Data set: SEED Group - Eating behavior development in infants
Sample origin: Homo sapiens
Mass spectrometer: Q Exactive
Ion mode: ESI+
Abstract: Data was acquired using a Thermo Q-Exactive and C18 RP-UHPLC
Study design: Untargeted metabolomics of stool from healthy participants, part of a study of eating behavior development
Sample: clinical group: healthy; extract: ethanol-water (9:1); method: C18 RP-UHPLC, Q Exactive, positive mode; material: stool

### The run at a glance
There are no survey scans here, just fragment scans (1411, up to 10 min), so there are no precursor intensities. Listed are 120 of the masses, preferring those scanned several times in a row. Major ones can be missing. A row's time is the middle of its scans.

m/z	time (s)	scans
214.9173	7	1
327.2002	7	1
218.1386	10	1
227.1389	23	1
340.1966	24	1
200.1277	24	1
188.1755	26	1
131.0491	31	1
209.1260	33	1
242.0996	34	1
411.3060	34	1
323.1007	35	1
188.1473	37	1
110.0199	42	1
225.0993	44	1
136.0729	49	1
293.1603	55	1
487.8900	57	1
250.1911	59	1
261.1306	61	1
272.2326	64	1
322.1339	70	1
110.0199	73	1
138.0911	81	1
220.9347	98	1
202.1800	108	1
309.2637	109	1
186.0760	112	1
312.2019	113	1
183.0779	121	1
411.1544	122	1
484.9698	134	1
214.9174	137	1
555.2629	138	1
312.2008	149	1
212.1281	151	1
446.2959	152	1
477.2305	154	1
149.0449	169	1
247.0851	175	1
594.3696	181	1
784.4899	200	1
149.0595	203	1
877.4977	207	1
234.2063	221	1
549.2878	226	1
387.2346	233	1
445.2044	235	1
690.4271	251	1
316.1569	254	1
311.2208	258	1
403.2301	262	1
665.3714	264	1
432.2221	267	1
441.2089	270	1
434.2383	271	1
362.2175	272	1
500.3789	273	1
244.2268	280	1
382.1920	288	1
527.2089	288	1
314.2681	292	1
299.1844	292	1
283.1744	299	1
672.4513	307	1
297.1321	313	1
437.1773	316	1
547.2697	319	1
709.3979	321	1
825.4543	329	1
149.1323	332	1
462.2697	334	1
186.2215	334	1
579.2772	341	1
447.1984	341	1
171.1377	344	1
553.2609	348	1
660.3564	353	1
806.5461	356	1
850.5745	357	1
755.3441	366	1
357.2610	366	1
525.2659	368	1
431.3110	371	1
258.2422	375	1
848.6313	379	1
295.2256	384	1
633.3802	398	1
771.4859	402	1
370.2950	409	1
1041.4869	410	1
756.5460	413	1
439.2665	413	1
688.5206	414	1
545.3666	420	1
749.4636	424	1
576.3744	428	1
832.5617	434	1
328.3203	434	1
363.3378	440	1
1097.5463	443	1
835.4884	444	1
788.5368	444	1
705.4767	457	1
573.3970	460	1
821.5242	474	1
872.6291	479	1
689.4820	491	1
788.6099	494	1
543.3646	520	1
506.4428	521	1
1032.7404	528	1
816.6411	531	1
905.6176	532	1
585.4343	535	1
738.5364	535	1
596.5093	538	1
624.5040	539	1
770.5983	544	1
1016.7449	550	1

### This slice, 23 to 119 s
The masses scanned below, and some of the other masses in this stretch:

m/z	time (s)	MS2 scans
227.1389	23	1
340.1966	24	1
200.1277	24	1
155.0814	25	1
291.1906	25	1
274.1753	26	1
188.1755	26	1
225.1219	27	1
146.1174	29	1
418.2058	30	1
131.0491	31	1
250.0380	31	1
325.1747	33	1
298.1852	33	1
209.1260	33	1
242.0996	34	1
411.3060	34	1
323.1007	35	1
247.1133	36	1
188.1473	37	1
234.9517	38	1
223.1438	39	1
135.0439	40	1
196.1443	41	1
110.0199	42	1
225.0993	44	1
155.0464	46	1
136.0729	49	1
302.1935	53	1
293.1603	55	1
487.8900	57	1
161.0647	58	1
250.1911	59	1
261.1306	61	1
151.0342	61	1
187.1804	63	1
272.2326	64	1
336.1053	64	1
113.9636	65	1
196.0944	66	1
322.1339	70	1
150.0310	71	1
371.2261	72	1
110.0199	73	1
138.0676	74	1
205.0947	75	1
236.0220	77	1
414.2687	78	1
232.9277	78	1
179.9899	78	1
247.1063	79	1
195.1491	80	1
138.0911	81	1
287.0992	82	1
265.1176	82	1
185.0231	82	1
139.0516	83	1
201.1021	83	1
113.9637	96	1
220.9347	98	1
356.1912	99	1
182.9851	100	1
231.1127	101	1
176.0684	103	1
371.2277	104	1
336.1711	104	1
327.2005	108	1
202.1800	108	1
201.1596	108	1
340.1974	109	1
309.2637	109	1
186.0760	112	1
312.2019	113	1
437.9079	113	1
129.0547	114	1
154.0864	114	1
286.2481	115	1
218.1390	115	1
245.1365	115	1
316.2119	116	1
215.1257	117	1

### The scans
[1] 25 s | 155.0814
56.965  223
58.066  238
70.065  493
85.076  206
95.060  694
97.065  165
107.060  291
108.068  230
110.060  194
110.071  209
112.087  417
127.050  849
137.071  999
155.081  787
Ion C7H11N2O2+, likely [M+H]+ of C7H10N2O2; structure open. Estimated probability 0.84.
Peak assignments: 58.066 C3H8N+ loss of C4H3NO2 | 70.065 C4H8N+ loss of C3H3NO2 | 85.076 C4H9N2+ loss of C3H2O2 | 95.060 C5H7N2+ loss of C2H4O2 | 107.060 C6H7N2+ loss of CH4O2 | 108.068 C6H8N2+• | 110.060 C6H8NO+ loss of CH3NO | 127.050 C5H7N2O2+ loss of C2H4 | 137.071 C7H9N2O+ loss of H2O | 155.081 C7H11N2O2+ (precursor)

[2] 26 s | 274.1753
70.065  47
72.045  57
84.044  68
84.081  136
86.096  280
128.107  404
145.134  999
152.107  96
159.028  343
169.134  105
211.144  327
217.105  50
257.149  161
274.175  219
Ion C12H24N3O4+, likely [M+H]+ of C12H23N3O4; structure open. Estimated probability 0.98.
Ranked candidates for C12H23N3O4 [M+H]+: 0.17 CC(=O)NCCCCCNC(=O)CCC(N)C(=O)O (in silico) | 0.83 not listed
Peak assignments: 70.065 C4H8N+ | 72.045 C3H6NO+ | 84.044 C4H6NO+ loss of C8H18N2O3 | 84.081 C5H10N+ loss of C7H14N2O4 | 86.096 C5H12N+ loss of C7H12N2O4 | 128.107 C7H14NO+ loss of C5H10N2O3 | 145.134 C7H17N2O+ loss of C5H7NO3 | 152.107 C9H14NO+ loss of C3H10N2O3 | 169.134 C9H17N2O+ loss of C3H7NO3 | 211.144 C11H19N2O2+ loss of CH5NO2 | 257.149 C12H21N2O4+ loss of NH3 | 274.175 C12H24N3O4+ (precursor)

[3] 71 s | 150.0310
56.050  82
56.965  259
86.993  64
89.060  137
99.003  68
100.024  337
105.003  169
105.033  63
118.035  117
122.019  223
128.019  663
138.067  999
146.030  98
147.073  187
By mass alone: 89.060 C4H9O2+, 56.050 C3H6N+.

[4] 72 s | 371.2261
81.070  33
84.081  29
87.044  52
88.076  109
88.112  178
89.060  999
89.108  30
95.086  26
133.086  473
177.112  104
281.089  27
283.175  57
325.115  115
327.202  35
Likely Octaethylene glycol, OCCOCCOCCOCCOCCOCCOCCOCCO (C16H34O9, [M+H]+). Estimated probability 0.83.
Ranked candidates for C16H34O9 [M+H]+: 0.83 Octaethylene glycol, OCCOCCOCCOCCOCCOCCOCCOCCO | 0.17 not listed
Peak assignments: 87.044 C4H7O2+ | 89.060 C4H9O2+ | 177.112 C8H17O4+ loss of C8H18O5 | 283.175 C12H27O7+ loss of C4H8O2

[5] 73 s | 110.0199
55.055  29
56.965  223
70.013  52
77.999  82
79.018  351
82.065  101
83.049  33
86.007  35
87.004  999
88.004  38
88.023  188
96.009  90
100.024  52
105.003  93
Reads as inorganic or metal-containing ion. A better scan would help confirm this. Estimated probability 0.89.

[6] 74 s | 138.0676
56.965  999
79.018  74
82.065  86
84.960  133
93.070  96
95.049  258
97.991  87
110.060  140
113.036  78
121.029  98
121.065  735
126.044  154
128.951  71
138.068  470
By mass alone: 121.065 C8H9O+, 110.060 C6H8NO+, 95.049 C6H7O+, 93.070 C7H9+, 82.065 C5H8N+, 79.018 C5H3O+.

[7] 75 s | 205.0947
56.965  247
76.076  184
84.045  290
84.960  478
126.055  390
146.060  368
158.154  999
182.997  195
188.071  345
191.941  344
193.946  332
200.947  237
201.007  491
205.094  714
By mass alone: 84.045 C4H6NO+, 76.076 C3H10NO+. Possible markers: 84.045 (glutamate or glutamine fragment).

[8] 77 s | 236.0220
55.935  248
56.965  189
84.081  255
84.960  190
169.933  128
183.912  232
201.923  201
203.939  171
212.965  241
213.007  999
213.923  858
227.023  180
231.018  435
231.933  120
By mass alone: 84.081 C5H10N+. Possible markers: 84.081 (lysine or pipecolate immonium).

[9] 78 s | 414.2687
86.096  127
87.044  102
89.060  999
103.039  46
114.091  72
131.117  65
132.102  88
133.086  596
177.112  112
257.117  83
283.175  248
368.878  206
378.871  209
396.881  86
Ranked ion formulas (unconfirmed): C18H40NO9+, score 0.17. By mass alone: 132.102 C6H14NO2+, 114.091 C6H12NO+, 89.060 C4H9O2+, 87.044 C4H7O2+, 86.096 C5H12N+. Possible markers: 89.060 (polyethylene glycol unit).

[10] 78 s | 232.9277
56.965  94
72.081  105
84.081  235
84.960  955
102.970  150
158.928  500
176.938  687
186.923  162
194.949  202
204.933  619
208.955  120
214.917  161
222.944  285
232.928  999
Reads as inorganic or metal-containing ion. Estimated probability 0.80.

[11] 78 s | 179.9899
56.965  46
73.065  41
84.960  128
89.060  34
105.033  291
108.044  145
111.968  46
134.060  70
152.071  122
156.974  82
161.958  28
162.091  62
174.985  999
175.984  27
Unassigned.

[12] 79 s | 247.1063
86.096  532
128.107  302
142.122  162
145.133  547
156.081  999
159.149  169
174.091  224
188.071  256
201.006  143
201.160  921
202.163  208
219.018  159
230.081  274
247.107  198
Tentative composition C13H15N2O3+. A better scan would help confirm this.

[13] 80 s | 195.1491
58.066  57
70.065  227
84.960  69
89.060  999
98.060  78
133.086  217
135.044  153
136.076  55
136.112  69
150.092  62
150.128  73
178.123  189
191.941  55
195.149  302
Tentative composition C11H19N2O+. Much of the strong signal is not assigned to this ion.

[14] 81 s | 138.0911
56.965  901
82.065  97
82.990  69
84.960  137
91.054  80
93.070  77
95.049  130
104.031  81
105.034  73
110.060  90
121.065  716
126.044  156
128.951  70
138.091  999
Ion C8H12NO+, likely [M+H]+ of C8H11NO; structure open.

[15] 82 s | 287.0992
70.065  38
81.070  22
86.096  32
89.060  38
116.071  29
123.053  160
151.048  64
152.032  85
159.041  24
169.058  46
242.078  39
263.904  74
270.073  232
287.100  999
Tentatively Phenylacetylglutamine, NC(=O)CCC(NC(=O)Cc1ccccc1)C(=O)O or a related isomer (C13H16N2O4, [M+Na]+). Estimated probability 0.68.
Ranked candidates for C13H16N2O4 [M+Na]+: 0.26 Phenylacetylglutamine, NC(=O)CCC(NC(=O)Cc1ccccc1)C(=O)O | 0.74 not listed
Peak assignments: 70.065 C4H8N+ | 81.070 C6H9+ | 86.096 C5H12N+ | 89.060 C4H9O2+ loss of C9H7N2NaO2 | 116.071 C5H10NO2+ loss of C8H6NNaO2 | 123.053 C4H8N2NaO+ loss of C9H8O3 | 151.048 C5H8N2NaO2+ loss of C8H8O2 | 152.032 C5H7NNaO3+ loss of C8H9NO | 159.041 C8H8NaO2+ loss of C5H8N2O2 | 169.058 C5H10N2NaO3+ loss of C8H6O | 242.078 C12H13NNaO3+ loss of CH3NO | 270.073 C13H13NNaO4+ loss of NH3 | 287.100 C13H16N2NaO4+ (precursor)

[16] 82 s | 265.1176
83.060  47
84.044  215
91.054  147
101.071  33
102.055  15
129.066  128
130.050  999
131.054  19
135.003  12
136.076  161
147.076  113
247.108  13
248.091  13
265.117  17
Elutes with scan 15, and together they fit one molecule, C13H16N2O4, as [M+Na]+ there and [M+H]+ here. [M+H]+ of Phenylacetylglutamine (C13H16N2O4); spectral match. NC(=O)CCC(NC(=O)Cc1ccccc1)C(=O)O. (Carboxylic acids and derivatives).
Peak assignments: 83.060 C4H7N2+ loss of C9H10O4 | 84.044 C4H6NO+ loss of C9H11NO3 | 91.054 C7H7+ benzyl/tropylium | 101.071 C4H9N2O+ loss of C9H8O3 | 102.055 C4H8NO2+ loss of C9H9NO2 | 129.066 C5H9N2O2+ loss of C8H8O2 | 130.050 C5H8NO3+ loss of C8H9NO | 136.076 C8H10NO+ loss of C5H7NO3 | 147.076 C5H11N2O3+ loss of C8H6O | 247.108 C13H15N2O3+ loss of H2O | 248.091 C13H14NO4+ loss of NH3 | 265.117 C13H17N2O4+ (precursor)

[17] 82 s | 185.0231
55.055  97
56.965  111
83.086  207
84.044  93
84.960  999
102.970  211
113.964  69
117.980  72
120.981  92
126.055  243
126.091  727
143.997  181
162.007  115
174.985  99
Probably not a sample metabolite as such: calcium adduct ion, CaC5H9N2O3+. A better scan would help confirm this. Estimated probability 0.91.

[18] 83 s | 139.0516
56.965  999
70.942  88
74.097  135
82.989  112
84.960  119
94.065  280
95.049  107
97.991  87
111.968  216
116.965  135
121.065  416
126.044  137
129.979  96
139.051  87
Neutral losses: C4H8 to 82.989. By mass alone: 95.049 C6H7O+.

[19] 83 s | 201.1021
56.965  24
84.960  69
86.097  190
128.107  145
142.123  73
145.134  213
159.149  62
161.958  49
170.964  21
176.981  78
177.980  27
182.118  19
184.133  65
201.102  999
Tentative composition C12H13N2O+. May be an in-source fragment.

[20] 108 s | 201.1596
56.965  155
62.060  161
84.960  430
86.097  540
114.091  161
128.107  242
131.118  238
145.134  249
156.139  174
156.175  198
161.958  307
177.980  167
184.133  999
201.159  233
Ion C10H21N2O2+, likely [M+H]+ of C10H20N2O2; structure open. Estimated probability 0.86. Class: Carboxylic acids and derivatives.
Ranked candidates for C10H20N2O2 [M+H]+: 0.11 CCC(=O)NCCCCCNC(C)=O (in silico) | 0.89 not listed
Peak assignments: 62.060 C2H8NO+ loss of C8H13NO | 86.097 C5H12N+ loss of C5H9NO2 | 114.091 C6H12NO+ loss of C4H9NO | 128.107 C7H14NO+ loss of C3H7NO | 131.118 C6H15N2O+ loss of C4H6O | 145.134 C7H17N2O+ loss of C3H4O | 156.139 C9H18NO+ loss of CH3NO | 184.133 C10H18NO2+ loss of NH3 | 201.159 C10H21N2O2+ (precursor)

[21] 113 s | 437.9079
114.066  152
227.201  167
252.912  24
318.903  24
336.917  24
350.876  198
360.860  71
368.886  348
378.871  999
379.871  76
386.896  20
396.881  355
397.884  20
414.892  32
Reads as inorganic or metal-containing ion. Estimated probability 0.80.

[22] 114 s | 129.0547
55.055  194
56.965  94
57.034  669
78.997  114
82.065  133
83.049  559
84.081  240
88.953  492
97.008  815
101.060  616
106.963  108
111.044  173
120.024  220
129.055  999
Neutral losses: H2O to 111.044, CO to 101.060, CH2O2 to 83.049, C2H2O3 to 55.055. By mass alone: 111.044 C6H7O2+, 101.060 C5H9O2+, 83.049 C5H7O+, 57.034 C3H5O+, 55.055 C4H7+.

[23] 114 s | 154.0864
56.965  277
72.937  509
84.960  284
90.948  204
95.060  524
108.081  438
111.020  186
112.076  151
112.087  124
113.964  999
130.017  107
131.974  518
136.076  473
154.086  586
The ion is C8H12NO2+. A better scan would help confirm this. Much of the strong signal is not assigned to this ion.

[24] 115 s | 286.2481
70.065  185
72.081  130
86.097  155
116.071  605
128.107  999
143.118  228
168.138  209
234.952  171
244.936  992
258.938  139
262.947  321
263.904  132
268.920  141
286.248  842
By mass alone: 168.138 C10H18NO+, 143.118 C7H15N2O+, 128.107 C7H14NO+, 116.071 C5H10NO2+, 86.097 C5H12N+, 72.081 C4H10N+, 70.065 C4H8N+. Possible markers: 86.097 (leucine or isoleucine immonium), 70.065 (proline immonium).

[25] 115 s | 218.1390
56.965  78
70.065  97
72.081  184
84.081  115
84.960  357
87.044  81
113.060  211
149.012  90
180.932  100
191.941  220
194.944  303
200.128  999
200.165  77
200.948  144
Tentative composition C10H20NO4+. Estimated probability 0.86.
Peak assignments: 70.065 C4H8N+ loss of C6H12O4 | 72.081 C4H10N+ loss of C6H10O4 | 84.081 C5H10N+ loss of C5H10O4 | 87.044 C4H7O2+ loss of C6H13NO2 | 113.060 C6H9O2+ loss of C4H11NO2 | 200.128 C10H18NO3+ loss of H2O

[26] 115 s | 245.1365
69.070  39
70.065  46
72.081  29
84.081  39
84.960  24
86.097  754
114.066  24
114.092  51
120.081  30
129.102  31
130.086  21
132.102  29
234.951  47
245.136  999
By mass alone: 114.092 C6H12NO+, 86.097 C5H12N+, 84.081 C5H10N+, 70.065 C4H8N+, 69.070 C5H9+. Possible markers: 86.097 (leucine or isoleucine immonium).

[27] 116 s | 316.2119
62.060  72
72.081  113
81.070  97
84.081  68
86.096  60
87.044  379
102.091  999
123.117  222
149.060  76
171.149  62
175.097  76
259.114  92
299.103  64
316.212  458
Ion C16H30NO5+, likely [M+H]+ of C16H29NO5; structure open. Estimated probability 0.72.
Ranked candidates for C16H29NO5 [M+H]+: 0.22 COC(=O)CCC(=O)OCCN1C(C)(C)CC(O)CC1(C)C | 0.09 CC1(C)CC(OC(=O)CCCC(=O)O)CC(C)(C)N1CCO (in silico) | 0.06 C=C(CC(=O)OC)OOCCN1C(C)(C)CC(O)CC1(C)C | 0.63 not listed
Peak assignments: 62.060 C2H8NO+ | 72.081 C4H10N+ | 81.070 C6H9+ | 84.081 C5H10N+ | 86.096 C5H12N+ | 87.044 C4H7O2+ | 102.091 C5H12NO+ | 123.117 C9H15+ loss of C7H15NO5 | 149.060 C9H9O2+ | 175.097 C8H15O4+ loss of C8H15NO | 316.212 C16H30NO5+ (precursor)

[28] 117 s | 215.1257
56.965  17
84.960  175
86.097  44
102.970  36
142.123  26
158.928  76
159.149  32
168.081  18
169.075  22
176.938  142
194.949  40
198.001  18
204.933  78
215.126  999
Reads as inorganic or metal-containing ion. A better scan would help confirm this. Estimated probability 0.78.

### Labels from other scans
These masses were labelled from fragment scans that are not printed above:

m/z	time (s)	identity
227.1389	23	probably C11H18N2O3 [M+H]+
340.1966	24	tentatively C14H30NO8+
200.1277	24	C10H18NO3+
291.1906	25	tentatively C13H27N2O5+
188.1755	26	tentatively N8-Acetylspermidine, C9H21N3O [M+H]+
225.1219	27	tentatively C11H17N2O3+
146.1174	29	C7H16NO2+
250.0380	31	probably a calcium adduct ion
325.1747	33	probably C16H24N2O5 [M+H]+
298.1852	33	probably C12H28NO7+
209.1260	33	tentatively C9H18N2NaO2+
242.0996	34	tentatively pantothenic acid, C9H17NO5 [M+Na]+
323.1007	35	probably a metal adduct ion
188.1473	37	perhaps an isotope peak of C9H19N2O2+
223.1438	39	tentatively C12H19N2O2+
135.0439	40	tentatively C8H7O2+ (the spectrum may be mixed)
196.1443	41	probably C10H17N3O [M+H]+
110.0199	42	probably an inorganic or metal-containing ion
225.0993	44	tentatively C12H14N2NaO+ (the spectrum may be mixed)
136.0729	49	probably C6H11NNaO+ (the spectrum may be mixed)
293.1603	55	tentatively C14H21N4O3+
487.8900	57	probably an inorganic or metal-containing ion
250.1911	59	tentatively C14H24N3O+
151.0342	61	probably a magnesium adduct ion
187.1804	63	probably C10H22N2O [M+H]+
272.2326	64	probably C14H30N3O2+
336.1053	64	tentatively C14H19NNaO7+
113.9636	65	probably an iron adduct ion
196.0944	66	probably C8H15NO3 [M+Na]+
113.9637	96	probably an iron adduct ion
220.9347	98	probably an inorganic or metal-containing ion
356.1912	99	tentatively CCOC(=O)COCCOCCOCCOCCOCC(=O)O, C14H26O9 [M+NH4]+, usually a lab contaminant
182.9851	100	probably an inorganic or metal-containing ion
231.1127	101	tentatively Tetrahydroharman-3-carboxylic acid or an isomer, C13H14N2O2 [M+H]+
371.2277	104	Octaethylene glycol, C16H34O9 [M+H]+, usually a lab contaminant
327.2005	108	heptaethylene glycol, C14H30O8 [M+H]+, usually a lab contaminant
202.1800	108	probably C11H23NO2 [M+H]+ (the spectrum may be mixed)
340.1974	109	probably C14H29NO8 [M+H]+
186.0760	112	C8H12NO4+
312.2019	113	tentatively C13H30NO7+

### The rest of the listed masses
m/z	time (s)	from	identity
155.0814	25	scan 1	probably C7H10N2O2 [M+H]+
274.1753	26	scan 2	probably C12H23N3O4 [M+H]+
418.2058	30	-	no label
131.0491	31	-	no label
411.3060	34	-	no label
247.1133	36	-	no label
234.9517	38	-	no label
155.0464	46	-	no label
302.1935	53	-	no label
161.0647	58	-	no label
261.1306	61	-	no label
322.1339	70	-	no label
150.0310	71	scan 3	no label
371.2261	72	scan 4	likely Octaethylene glycol, C16H34O9 [M+H]+, usually a lab contaminant
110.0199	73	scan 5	probably an inorganic or metal-containing ion
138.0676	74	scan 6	no label
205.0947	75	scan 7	no label
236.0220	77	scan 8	no label
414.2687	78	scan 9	no label
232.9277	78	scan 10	probably an inorganic or metal-containing ion
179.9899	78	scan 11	no label
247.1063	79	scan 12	tentatively C13H15N2O3+
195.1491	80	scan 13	tentatively C11H19N2O+ (the spectrum may be mixed)
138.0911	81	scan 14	probably C8H11NO [M+H]+
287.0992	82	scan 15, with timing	probably [M+Na]+ of the molecule that gives 265.1176 (putatively Phenylacetylglutamine)
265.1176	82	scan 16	putatively Phenylacetylglutamine, C13H16N2O4 [M+H]+
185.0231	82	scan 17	probably a calcium adduct ion
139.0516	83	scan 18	no label
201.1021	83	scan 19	tentatively C12H13N2O+
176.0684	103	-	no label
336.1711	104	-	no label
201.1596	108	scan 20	probably C10H20N2O2 [M+H]+
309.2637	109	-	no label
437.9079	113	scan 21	probably an inorganic or metal-containing ion
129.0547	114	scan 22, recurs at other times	no label (perhaps background, or a peak's tail)
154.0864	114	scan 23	probably C8H12NO2+ (the spectrum may be mixed)
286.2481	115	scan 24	no label
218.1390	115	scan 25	tentatively C10H20NO4+
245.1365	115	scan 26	no label
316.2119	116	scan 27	probably C16H29NO5 [M+H]+
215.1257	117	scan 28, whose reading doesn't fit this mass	no label

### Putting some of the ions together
- At 82 s, 2 masses probably come from one molecule, putatively Phenylacetylglutamine (C13H16N2O4): 265.1176 [M+H]+ and 287.0992 [M+Na]+.